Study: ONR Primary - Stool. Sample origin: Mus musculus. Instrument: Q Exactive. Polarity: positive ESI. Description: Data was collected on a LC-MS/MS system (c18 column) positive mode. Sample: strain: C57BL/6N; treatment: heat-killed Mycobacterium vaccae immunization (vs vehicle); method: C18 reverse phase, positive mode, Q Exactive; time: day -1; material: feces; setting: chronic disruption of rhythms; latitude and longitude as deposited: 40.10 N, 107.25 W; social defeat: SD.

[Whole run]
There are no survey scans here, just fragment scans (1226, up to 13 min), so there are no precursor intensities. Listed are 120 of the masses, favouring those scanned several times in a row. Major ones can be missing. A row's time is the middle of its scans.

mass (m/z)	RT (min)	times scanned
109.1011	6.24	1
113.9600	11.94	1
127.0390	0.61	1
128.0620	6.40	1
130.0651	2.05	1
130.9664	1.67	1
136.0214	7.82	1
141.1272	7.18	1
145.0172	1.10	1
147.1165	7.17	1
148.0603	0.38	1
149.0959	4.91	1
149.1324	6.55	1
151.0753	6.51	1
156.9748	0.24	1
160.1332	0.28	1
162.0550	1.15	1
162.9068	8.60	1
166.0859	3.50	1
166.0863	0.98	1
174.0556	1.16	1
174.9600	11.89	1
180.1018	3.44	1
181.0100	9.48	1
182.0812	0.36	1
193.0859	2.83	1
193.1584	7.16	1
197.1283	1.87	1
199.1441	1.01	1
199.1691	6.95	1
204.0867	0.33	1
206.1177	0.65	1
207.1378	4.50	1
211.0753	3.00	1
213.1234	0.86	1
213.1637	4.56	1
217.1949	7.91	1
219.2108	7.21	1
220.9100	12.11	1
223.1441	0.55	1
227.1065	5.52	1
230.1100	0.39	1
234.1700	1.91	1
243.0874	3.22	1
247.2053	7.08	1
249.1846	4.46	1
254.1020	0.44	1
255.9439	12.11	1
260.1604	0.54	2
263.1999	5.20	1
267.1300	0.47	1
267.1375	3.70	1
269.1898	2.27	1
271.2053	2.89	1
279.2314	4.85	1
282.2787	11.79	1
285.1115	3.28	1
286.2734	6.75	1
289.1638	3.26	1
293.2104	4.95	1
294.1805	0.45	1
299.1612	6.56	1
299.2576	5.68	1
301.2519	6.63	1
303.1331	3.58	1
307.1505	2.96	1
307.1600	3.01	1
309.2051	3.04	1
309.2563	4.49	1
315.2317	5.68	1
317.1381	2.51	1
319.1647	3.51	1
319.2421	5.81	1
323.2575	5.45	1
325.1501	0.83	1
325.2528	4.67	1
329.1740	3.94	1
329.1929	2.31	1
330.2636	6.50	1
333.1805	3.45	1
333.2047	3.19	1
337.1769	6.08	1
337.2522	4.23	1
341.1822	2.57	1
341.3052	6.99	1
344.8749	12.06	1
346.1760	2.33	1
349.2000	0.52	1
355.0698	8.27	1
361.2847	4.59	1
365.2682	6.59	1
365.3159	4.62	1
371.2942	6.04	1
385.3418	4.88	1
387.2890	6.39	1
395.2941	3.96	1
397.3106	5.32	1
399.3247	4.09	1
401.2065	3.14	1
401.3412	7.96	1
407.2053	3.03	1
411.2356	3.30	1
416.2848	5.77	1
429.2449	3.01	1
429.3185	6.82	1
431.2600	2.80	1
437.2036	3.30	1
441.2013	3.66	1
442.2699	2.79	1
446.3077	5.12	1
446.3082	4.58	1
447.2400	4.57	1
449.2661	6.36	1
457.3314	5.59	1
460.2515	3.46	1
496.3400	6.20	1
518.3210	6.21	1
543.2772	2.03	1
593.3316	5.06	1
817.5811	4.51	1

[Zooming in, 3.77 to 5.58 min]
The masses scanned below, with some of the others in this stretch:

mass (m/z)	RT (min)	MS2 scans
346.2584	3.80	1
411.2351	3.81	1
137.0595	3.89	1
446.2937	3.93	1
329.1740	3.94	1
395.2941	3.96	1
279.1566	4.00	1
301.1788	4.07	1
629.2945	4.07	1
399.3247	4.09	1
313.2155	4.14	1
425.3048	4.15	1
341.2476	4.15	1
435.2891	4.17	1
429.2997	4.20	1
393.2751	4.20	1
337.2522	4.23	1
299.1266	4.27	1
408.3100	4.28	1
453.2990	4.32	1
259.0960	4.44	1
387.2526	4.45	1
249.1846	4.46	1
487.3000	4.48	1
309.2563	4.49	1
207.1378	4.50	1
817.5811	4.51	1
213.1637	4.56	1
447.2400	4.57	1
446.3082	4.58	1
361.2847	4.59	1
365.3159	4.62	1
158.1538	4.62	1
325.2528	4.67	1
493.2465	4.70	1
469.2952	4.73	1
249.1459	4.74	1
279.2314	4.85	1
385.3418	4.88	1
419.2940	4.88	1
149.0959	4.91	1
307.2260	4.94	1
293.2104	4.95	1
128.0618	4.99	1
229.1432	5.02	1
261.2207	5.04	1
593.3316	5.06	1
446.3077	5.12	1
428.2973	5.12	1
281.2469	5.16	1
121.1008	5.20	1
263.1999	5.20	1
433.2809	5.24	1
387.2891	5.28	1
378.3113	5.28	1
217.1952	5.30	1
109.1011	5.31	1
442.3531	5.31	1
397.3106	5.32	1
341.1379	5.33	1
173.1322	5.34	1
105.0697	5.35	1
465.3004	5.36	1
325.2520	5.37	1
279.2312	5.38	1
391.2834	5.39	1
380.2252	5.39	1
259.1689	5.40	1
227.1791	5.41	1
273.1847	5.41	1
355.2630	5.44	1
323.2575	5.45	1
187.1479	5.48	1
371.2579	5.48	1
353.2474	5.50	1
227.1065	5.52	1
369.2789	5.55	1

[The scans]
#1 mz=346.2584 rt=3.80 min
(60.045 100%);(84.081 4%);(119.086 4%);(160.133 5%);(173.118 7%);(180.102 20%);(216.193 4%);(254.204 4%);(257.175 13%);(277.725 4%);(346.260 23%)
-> Level 4: C18H36NO5+.
Annotated peaks: 346.260 = C18H36NO5+ (precursor) | 257.175 = C14H25O4+ | 180.102 = C10H14NO2+ | 173.118 = C9H17O3+ | 160.133 = C8H18NO2+ | 119.086 = C9H11+ | 84.081 = C5H10N+ | 60.045 = C2H6NO+

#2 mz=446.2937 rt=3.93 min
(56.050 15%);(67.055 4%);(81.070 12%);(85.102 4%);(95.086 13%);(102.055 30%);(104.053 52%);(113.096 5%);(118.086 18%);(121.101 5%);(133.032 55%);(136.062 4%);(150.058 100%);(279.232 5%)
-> C23H44NO5S+; most likely C23H43NO5S as [M+H]+. No structure assigned. Likely class: Carboxylic acids and derivatives.
Annotated peaks: 279.232 = C18H31O2+ | 150.058 = C5H12NO2S+ | 133.032 = C5H9O2S+ | 121.101 = C9H13+ | 118.086 = C5H12NO2+ | 113.096 = C7H13O+ | 104.053 = C4H10NS+ | 102.055 = C4H8NO2+ | 95.086 = C7H11+ | 81.070 = C6H9+ | 67.055 = C5H7+ | 56.050 = C3H6N+

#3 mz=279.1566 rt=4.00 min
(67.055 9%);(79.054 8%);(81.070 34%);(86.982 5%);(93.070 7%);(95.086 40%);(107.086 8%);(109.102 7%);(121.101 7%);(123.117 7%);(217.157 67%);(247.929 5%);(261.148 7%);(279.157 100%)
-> C14H24NaO4+; most likely C14H24O4 as [M+Na]+. No structure assigned.
Annotated peaks: 279.157 = C14H24NaO4+ (precursor) | 217.157 = C13H22NaO+ | 123.117 = C9H15+ | 121.101 = C9H13+ | 109.102 = C8H13+ | 107.086 = C8H11+ | 95.086 = C7H11+ | 93.070 = C7H9+ | 81.070 = C6H9+ | 79.054 = C6H7+ | 67.055 = C5H7+

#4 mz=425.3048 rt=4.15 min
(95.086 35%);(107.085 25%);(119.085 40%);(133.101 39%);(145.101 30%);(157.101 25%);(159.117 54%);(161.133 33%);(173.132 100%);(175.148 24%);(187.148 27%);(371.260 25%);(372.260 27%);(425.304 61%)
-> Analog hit: enoxolone | CC1(C(=O)O)CCC2(C)CCC3(C)C(=CC(=O)C4C5(C)CCC(O)C(C)(C)C5CCC43C)C2C1 | [M+H-H2O]+ | delta -28.0313 | -C2H4. Ion formula C28H41O3+. The scaffold is a hypothesis.
Annotated peaks: 425.304 = C28H41O3+ (precursor) | 187.148 = C14H19+ | 175.148 = C13H19+ | 173.132 = C13H17+ | 161.133 = C12H17+ | 159.117 = C12H15+ | 157.101 = C12H13+ | 145.101 = C11H13+ | 133.101 = C10H13+ | 119.085 = C9H11+ | 107.085 = C8H11+ | 95.086 = C7H11+

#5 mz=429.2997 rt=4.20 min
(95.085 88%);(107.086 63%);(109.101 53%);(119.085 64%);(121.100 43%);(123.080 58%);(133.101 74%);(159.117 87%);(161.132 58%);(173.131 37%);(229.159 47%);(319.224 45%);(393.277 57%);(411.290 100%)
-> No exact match. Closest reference: 3-Dehydrocholic acid, CC(CCC(=O)O)C1CCC2C3C(O)CC4CC(=O)CCC4(C)C3CC(O)C12C ([M+H-2H2O]+ 371.2581), shifted by +58.0419 (+C3H6O). That gives C27H41O4+. The link is tentative.
Annotated peaks: 411.290 = C27H39O3+ | 393.277 = C27H37O2+ | 229.159 = C16H21O+ | 161.132 = C12H17+ | 159.117 = C12H15+ | 133.101 = C10H13+ | 123.080 = C8H11O+ | 121.100 = C9H13+ | 119.085 = C9H11+ | 109.101 = C8H13+ | 107.086 = C8H11+ | 95.085 = C7H11+

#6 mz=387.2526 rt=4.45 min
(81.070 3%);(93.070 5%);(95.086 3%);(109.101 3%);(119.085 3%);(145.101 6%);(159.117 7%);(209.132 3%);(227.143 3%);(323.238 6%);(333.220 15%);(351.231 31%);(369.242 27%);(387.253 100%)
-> Level 3: related to the [M+H]+ ion of 3a-7,12-diketo-cholanic-acid, CC(CCC(=O)O)C1CCC2C3C(=O)CC4CC(O)CCC4(C)C3CC(=O)C12C, with -H2O (-18.0106 Da). That gives C24H35O4+. Treat the relationship as a lead only.
Annotated peaks: 387.253 = C24H35O4+ (precursor) | 369.242 = C24H33O3+ | 351.231 = C24H31O2+ | 333.220 = C24H29O+ | 323.238 = C23H31O+ | 227.143 = C16H19O+ | 209.132 = C16H17+ | 159.117 = C12H15+ | 145.101 = C11H13+ | 119.085 = C9H11+ | 109.101 = C8H13+ | 95.086 = C7H11+ | 93.070 = C7H9+

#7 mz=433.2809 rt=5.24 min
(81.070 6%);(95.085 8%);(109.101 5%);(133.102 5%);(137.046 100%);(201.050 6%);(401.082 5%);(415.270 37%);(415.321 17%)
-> Best ion formula, uncertain: C23H37N4O4+.
Annotated peaks: 415.270 = C23H35N4O3+ | 137.046 = C5H5N4O+ | 133.102 = C10H13+ | 109.101 = C8H13+ | 95.085 = C7H11+ | 81.070 = C6H9+

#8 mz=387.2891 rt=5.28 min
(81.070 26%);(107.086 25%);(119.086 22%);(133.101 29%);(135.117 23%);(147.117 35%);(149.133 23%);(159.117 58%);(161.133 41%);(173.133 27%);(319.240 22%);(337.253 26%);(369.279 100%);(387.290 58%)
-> The ion is C25H39O3+. Likely class: Steroids and steroid derivatives.
Annotated peaks: 387.290 = C25H39O3+ (precursor) | 369.279 = C25H37O2+ | 337.253 = C24H33O+ | 173.133 = C13H17+ | 161.133 = C12H17+ | 159.117 = C12H15+ | 149.133 = C11H17+ | 147.117 = C11H15+ | 135.117 = C10H15+ | 133.101 = C10H13+ | 119.086 = C9H11+ | 107.086 = C8H11+ | 81.070 = C6H9+

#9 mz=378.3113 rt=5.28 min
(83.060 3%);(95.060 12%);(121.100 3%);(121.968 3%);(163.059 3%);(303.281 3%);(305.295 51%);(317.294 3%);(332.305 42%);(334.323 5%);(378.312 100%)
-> C22H40N3O2+; most likely C22H39N3O2 as [M+H]+. No structure assigned. Likely class: Carboxylic acids and derivatives.
Structure candidates for C22H39N3O2 [M+H]+, most likely first: CCCCCCCCCCCCCCCC1NC(C(=O)O)Cc2[nH]cnc21 (in silico), p=0.19 | other, p=0.81
Annotated peaks: 378.312 = C22H40N3O2+ (precursor) | 334.323 = C21H40N3+ | 332.305 = C21H38N3+ | 305.295 = C20H37N2+ | 121.100 = C9H13+ | 95.060 = C5H7N2+ | 83.060 = C4H7N2+

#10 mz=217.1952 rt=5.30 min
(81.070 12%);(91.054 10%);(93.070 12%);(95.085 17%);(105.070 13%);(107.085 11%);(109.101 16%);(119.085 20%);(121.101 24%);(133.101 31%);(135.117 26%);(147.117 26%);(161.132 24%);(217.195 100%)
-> The ion is C16H25+.
Annotated peaks: 217.195 = C16H25+ (precursor) | 161.132 = C12H17+ | 147.117 = C11H15+ | 135.117 = C10H15+ | 133.101 = C10H13+ | 121.101 = C9H13+ | 119.085 = C9H11+ | 109.101 = C8H13+ | 107.085 = C8H11+ | 105.070 = C8H9+ | 95.085 = C7H11+ | 93.070 = C7H9+ | 91.054 = C7H7+ | 81.070 = C6H9+

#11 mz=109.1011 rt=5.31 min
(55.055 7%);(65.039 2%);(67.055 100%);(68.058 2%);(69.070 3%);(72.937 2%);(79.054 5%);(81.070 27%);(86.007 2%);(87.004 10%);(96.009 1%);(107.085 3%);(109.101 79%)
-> The ion is C8H13+.
Annotated peaks: 109.101 = C8H13+ (precursor) | 81.070 = C6H9+ | 79.054 = C6H7+ | 67.055 = C5H7+ | 55.055 = C4H7+

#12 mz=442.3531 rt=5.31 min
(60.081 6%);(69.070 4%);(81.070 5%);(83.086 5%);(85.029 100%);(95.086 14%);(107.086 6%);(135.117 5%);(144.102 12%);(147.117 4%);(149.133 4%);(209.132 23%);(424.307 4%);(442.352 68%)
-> [M+H]+ of CAR 18:1;O, C25H47NO5 (rule-based lipid annotation).
Annotated peaks: 442.352 = C25H48NO5+ (precursor) | 209.132 = C16H17+ | 149.133 = C11H17+ | 147.117 = C11H15+ | 144.102 = C7H14NO2+ | 135.117 = C10H15+ | 107.086 = C8H11+ | 95.086 = C7H11+ | 85.029 = C4H5O2+ | 83.086 = C6H11+ | 81.070 = C6H9+ | 69.070 = C5H9+ | 60.081 = C3H10N+

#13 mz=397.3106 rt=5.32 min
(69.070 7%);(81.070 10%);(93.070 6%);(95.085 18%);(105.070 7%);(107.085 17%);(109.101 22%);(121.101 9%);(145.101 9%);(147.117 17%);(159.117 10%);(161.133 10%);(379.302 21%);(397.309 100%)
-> The ion is C27H41O2+.
Structure candidates, most likely first: Calcitetrol, C=C1C(=CC=C2CCCC3(C)C2CCC3C(C)CCC(O)C(C)(C)O)CC(O)CC1O as [M+H-2H2O]+, p=0.07 | delta7-Dafachronic acid, CC(CCCC(C)C1CCC2C3=CCC4CC(=O)CCC4(C)C3CCC21C)C(=O)O as [M+H-H2O]+, p=0.03 | other, p=0.90
Annotated peaks: 397.309 = C27H41O2+ (precursor) | 161.133 = C12H17+ | 159.117 = C12H15+ | 147.117 = C11H15+ | 145.101 = C11H13+ | 121.101 = C9H13+ | 109.101 = C8H13+ | 107.085 = C8H11+ | 105.070 = C8H9+ | 95.085 = C7H11+ | 93.070 = C7H9+ | 81.070 = C6H9+ | 69.070 = C5H9+

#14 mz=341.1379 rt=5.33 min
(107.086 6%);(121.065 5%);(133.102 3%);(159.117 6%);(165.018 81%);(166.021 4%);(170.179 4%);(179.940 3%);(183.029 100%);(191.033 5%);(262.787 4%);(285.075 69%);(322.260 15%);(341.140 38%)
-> The ion is C20H21O5+. Likely class: Flavonoids.
Annotated peaks: 341.140 = C20H21O5+ (precursor) | 285.075 = C16H13O5+ | 191.033 = C10H7O4+ | 183.029 = C8H7O5+ | 165.018 = C8H5O4+ | 159.117 = C12H15+ | 121.065 = C8H9O+ | 107.086 = C8H11+

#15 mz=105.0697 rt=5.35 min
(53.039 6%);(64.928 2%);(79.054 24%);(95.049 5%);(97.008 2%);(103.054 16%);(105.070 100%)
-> The ion is C8H9+.
Annotated peaks: 105.070 = C8H9+ (precursor) | 79.054 = C6H7+ | 53.039 = C4H5+

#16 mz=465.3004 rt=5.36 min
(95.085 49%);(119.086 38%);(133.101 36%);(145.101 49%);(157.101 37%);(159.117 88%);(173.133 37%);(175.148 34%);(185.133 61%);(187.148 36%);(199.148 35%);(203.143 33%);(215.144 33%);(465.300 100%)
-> The ion is C30H41O4+.
Annotated peaks: 465.300 = C30H41O4+ (precursor) | 215.144 = C15H19O+ | 203.143 = C14H19O+ | 199.148 = C15H19+ | 187.148 = C14H19+ | 185.133 = C14H17+ | 175.148 = C13H19+ | 173.133 = C13H17+ | 159.117 = C12H15+ | 157.101 = C12H13+ | 145.101 = C11H13+ | 133.101 = C10H13+ | 119.086 = C9H11+ | 95.085 = C7H11+

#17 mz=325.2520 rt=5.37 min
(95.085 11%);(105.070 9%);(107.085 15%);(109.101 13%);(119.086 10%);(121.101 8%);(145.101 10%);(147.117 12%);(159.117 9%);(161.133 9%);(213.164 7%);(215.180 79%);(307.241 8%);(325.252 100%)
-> The ion is C23H33O+.
Annotated peaks: 325.252 = C23H33O+ (precursor) | 307.241 = C23H31+ | 215.180 = C16H23+ | 213.164 = C16H21+ | 161.133 = C12H17+ | 159.117 = C12H15+ | 147.117 = C11H15+ | 145.101 = C11H13+ | 121.101 = C9H13+ | 119.086 = C9H11+ | 109.101 = C8H13+ | 107.085 = C8H11+ | 105.070 = C8H9+ | 95.085 = C7H11+

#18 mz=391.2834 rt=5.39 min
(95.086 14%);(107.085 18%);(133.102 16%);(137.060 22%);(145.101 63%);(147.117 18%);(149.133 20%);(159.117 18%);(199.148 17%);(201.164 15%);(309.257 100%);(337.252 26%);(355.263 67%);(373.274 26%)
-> [M+H]+, C24H38O4, CC(CCC(=O)O)C1CCC2C3CCC4CC(O)CCC4(C)C3CC(=O)C12C, 12-Ketolithocholic acid [level 2]. Class: Lipids and lipid-like molecules / Steroids and steroid derivatives.
Annotated peaks: 373.274 = C24H37O3+ | 355.263 = C24H35O2+ | 337.252 = C24H33O+ | 309.257 = C23H33+ | 201.164 = C15H21+ | 199.148 = C15H19+ | 159.117 = C12H15+ | 149.133 = C11H17+ | 147.117 = C11H15+ | 145.101 = C11H13+ | 133.102 = C10H13+ | 107.085 = C8H11+ | 95.086 = C7H11+

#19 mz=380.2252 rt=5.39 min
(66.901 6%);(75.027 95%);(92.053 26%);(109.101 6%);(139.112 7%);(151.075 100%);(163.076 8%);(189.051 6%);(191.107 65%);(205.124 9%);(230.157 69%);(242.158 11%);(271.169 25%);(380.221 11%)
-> C21H34NO3S+; most likely C21H33NO3S as [M+H]+. No structure assigned. Likely class: Benzopyrans.
Structure candidates for C21H33NO3S [M+H]+, most likely first: CSCCNC(=O)C(C)CCCC1(C)CCc2cc(O)c(C)c(C)c2O1 (in silico), p=0.21 | other, p=0.79
Annotated peaks: 380.221 = C21H34NO3S+ (precursor) | 271.169 = C18H23O2+ | 242.158 = C13H24NOS+ | 230.157 = C12H24NOS+ | 191.107 = C12H15O2+ | 163.076 = C10H11O2+ | 151.075 = C9H11O2+ | 139.112 = C9H15O+ | 109.101 = C8H13+ | 92.053 = C3H10NS+ | 75.027 = C3H7S+

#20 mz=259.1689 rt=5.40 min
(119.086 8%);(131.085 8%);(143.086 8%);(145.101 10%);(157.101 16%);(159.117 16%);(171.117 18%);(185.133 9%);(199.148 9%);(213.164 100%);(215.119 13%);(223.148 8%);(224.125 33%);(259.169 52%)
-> The ion is C17H23O2+.
Structure candidates for C17H22O2 [M+H]+, most likely first: C=C1CCC2C(OC(=O)C23CC3C)C2C(=C)CCC12, p=0.10 | other, p=0.90
Annotated peaks: 259.169 = C17H23O2+ (precursor) | 223.148 = C17H19+ | 213.164 = C16H21+ | 199.148 = C15H19+ | 185.133 = C14H17+ | 171.117 = C13H15+ | 159.117 = C12H15+ | 157.101 = C12H13+ | 145.101 = C11H13+ | 143.086 = C11H11+ | 131.085 = C10H11+ | 119.086 = C9H11+

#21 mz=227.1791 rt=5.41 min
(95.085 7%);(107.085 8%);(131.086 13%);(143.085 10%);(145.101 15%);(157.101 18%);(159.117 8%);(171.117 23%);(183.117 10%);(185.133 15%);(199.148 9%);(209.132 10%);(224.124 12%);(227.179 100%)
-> The ion is C17H23+.
Annotated peaks: 227.179 = C17H23+ (precursor) | 199.148 = C15H19+ | 185.133 = C14H17+ | 183.117 = C14H15+ | 171.117 = C13H15+ | 159.117 = C12H15+ | 157.101 = C12H13+ | 145.101 = C11H13+ | 143.085 = C11H11+ | 131.086 = C10H11+ | 107.085 = C8H11+ | 95.085 = C7H11+

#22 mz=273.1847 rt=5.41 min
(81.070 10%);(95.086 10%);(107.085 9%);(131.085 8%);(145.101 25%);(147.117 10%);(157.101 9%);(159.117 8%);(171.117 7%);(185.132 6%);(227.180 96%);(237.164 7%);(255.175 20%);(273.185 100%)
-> The ion is C18H25O2+.
Structure candidates for C18H24O2 [M+H]+, most likely first: C=C1CCCC2(C)CC3OC(=O)C4(CC45CC5)C3CC12, p=0.05 | C=C1CCC2C(=CCCC)C(=O)OC2C2C(=C)CCC12, p=0.04 | O=C(O)C12CCCC1C1CCC3=CCCCC3=C1CC2, p=0.04 | other, p=0.87
Annotated peaks: 273.185 = C18H25O2+ (precursor) | 255.175 = C18H23O+ | 237.164 = C18H21+ | 227.180 = C17H23+ | 185.132 = C14H17+ | 171.117 = C13H15+ | 159.117 = C12H15+ | 157.101 = C12H13+ | 147.117 = C11H15+ | 145.101 = C11H13+ | 131.085 = C10H11+ | 107.085 = C8H11+ | 95.086 = C7H11+ | 81.070 = C6H9+

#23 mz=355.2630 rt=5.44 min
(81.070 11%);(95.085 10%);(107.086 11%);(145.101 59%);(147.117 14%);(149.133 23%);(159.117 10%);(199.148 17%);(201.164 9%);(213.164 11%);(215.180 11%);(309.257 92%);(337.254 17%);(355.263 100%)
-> Elutes with scan 18, and together they fit one molecule, C24H38O4, as [M+H]+ there and [M+H-2H2O]+ here. So this ion is probably C24H35O2+.
Annotated peaks: 355.263 = C24H35O2+ (precursor) | 309.257 = C23H33+ | 215.180 = C16H23+ | 213.164 = C16H21+ | 201.164 = C15H21+ | 199.148 = C15H19+ | 159.117 = C12H15+ | 149.133 = C11H17+ | 147.117 = C11H15+ | 145.101 = C11H13+ | 107.086 = C8H11+ | 95.085 = C7H11+ | 81.070 = C6H9+

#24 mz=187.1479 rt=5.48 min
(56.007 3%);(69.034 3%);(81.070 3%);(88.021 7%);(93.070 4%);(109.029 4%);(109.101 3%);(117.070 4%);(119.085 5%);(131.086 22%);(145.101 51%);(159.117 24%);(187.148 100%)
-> The ion is C14H19+.
Annotated peaks: 187.148 = C14H19+ (precursor) | 159.117 = C12H15+ | 145.101 = C11H13+ | 131.086 = C10H11+ | 119.085 = C9H11+ | 117.070 = C9H9+ | 109.101 = C8H13+ | 93.070 = C7H9+ | 81.070 = C6H9+

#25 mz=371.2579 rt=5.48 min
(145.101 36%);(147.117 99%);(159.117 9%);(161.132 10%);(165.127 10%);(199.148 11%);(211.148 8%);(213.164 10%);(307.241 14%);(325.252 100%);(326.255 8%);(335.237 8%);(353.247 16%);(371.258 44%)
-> The ion is C24H35O3+. Likely class: Steroids and steroid derivatives.
Annotated peaks: 371.258 = C24H35O3+ (precursor) | 353.247 = C24H33O2+ | 335.237 = C24H31O+ | 325.252 = C23H33O+ | 307.241 = C23H31+ | 213.164 = C16H21+ | 211.148 = C16H19+ | 199.148 = C15H19+ | 165.127 = C11H17O+ | 161.132 = C12H17+ | 159.117 = C12H15+ | 147.117 = C11H15+ | 145.101 = C11H13+

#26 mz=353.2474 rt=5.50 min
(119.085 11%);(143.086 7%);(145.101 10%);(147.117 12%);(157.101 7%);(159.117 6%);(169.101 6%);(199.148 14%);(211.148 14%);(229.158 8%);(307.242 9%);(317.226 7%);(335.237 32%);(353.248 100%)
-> The ion is C24H33O2+. Likely class: Steroids and steroid derivatives.
Annotated peaks: 353.248 = C24H33O2+ (precursor) | 335.237 = C24H31O+ | 317.226 = C24H29+ | 307.242 = C23H31+ | 229.158 = C16H21O+ | 211.148 = C16H19+ | 199.148 = C15H19+ | 169.101 = C13H13+ | 159.117 = C12H15+ | 157.101 = C12H13+ | 147.117 = C11H15+ | 145.101 = C11H13+ | 143.086 = C11H11+ | 119.085 = C9H11+

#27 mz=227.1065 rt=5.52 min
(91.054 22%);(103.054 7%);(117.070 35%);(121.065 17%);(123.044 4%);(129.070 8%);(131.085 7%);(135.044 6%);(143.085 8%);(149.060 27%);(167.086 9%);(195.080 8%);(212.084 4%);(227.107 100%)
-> The ion is C15H15O2+.
Annotated peaks: 227.107 = C15H15O2+ (precursor) | 212.084 = C14H12O2+• | 195.080 = C14H11O+ | 167.086 = C13H11+ | 149.060 = C9H9O2+ | 143.085 = C11H11+ | 135.044 = C8H7O2+ | 131.085 = C10H11+ | 129.070 = C10H9+ | 123.044 = C7H7O2+ | 121.065 = C8H9O+ | 117.070 = C9H9+ | 103.054 = C8H7+ | 91.054 = C7H7+

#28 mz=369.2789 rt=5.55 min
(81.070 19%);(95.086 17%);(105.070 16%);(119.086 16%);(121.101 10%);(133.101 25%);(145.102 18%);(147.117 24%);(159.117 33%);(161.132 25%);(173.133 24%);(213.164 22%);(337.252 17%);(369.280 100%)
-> C25H37O2+; most likely C25H40O4 as [M+H-2H2O]+. No structure assigned. Likely class: Steroids and steroid derivatives.
Annotated peaks: 369.280 = C25H37O2+ (precursor) | 337.252 = C24H33O+ | 213.164 = C16H21+ | 173.133 = C13H17+ | 161.132 = C12H17+ | 159.117 = C12H15+ | 147.117 = C11H15+ | 145.102 = C11H13+ | 133.101 = C10H13+ | 121.101 = C9H13+ | 119.086 = C9H11+ | 105.070 = C8H9+ | 95.086 = C7H11+ | 81.070 = C6H9+

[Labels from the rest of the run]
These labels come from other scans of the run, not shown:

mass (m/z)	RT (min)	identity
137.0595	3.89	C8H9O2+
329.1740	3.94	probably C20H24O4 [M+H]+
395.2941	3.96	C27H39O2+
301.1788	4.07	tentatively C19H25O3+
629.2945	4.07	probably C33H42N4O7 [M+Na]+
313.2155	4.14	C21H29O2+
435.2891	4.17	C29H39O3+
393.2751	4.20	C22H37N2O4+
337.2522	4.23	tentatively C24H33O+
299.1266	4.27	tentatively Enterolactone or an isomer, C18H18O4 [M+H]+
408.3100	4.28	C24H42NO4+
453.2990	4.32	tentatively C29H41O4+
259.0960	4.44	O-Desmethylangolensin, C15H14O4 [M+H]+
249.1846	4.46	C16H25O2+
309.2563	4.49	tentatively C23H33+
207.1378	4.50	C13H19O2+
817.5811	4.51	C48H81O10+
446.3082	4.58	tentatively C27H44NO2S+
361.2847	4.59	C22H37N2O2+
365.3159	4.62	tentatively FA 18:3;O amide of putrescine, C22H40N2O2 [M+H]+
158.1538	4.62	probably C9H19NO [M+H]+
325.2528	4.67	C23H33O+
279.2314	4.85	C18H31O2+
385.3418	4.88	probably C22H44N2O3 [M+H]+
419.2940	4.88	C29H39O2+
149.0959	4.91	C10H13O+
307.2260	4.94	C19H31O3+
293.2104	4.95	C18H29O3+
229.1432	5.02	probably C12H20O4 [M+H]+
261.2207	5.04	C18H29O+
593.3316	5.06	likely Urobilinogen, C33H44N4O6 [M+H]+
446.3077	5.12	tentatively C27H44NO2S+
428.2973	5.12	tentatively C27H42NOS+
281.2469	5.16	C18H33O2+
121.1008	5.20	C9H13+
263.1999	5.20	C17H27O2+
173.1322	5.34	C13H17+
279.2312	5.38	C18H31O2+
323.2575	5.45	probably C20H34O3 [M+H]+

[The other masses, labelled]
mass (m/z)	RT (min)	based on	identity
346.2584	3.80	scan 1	C18H36NO5+
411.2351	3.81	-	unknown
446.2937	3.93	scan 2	probably C23H43NO5S [M+H]+
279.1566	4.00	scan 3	probably C14H24O4 [M+Na]+
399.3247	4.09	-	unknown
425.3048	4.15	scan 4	C28H41O3+
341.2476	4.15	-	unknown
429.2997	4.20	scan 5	C27H41O4+
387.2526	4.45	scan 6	C24H35O4+
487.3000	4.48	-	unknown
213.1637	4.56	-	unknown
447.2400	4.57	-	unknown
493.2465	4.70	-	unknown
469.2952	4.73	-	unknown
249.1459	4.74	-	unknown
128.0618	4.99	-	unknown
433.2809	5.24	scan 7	tentatively C23H37N4O4+
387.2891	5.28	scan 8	C25H39O3+
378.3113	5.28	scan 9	probably C22H39N3O2 [M+H]+
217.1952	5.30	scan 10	C16H25+
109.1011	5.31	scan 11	C8H13+
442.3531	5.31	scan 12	CAR 18:1;O, C25H47NO5 [M+H]+
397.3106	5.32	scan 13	C27H41O2+
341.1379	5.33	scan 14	C20H21O5+
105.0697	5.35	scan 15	C8H9+
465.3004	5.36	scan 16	C30H41O4+
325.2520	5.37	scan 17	C23H33O+
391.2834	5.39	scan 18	putatively 12-Ketolithocholic acid, C24H38O4 [M+H]+
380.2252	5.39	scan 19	probably C21H33NO3S [M+H]+
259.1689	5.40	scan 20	C17H23O2+
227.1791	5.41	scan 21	C17H23+
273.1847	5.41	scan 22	C18H25O2+
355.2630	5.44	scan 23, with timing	probably [M+H-2H2O]+ of the molecule that gives 391.2834 (putatively 12-Ketolithocholic acid)
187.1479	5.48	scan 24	C14H19+
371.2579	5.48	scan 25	C24H35O3+
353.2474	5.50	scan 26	C24H33O2+
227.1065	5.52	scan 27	C15H15O2+
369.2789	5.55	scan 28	probably C25H40O4 [M+H-2H2O]+

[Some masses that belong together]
- At 5.39 min, 2 masses probably come from one molecule, putatively 12-Ketolithocholic acid (C24H38O4): 391.2834 [M+H]+ and 355.2630 [M+H-2H2O]+.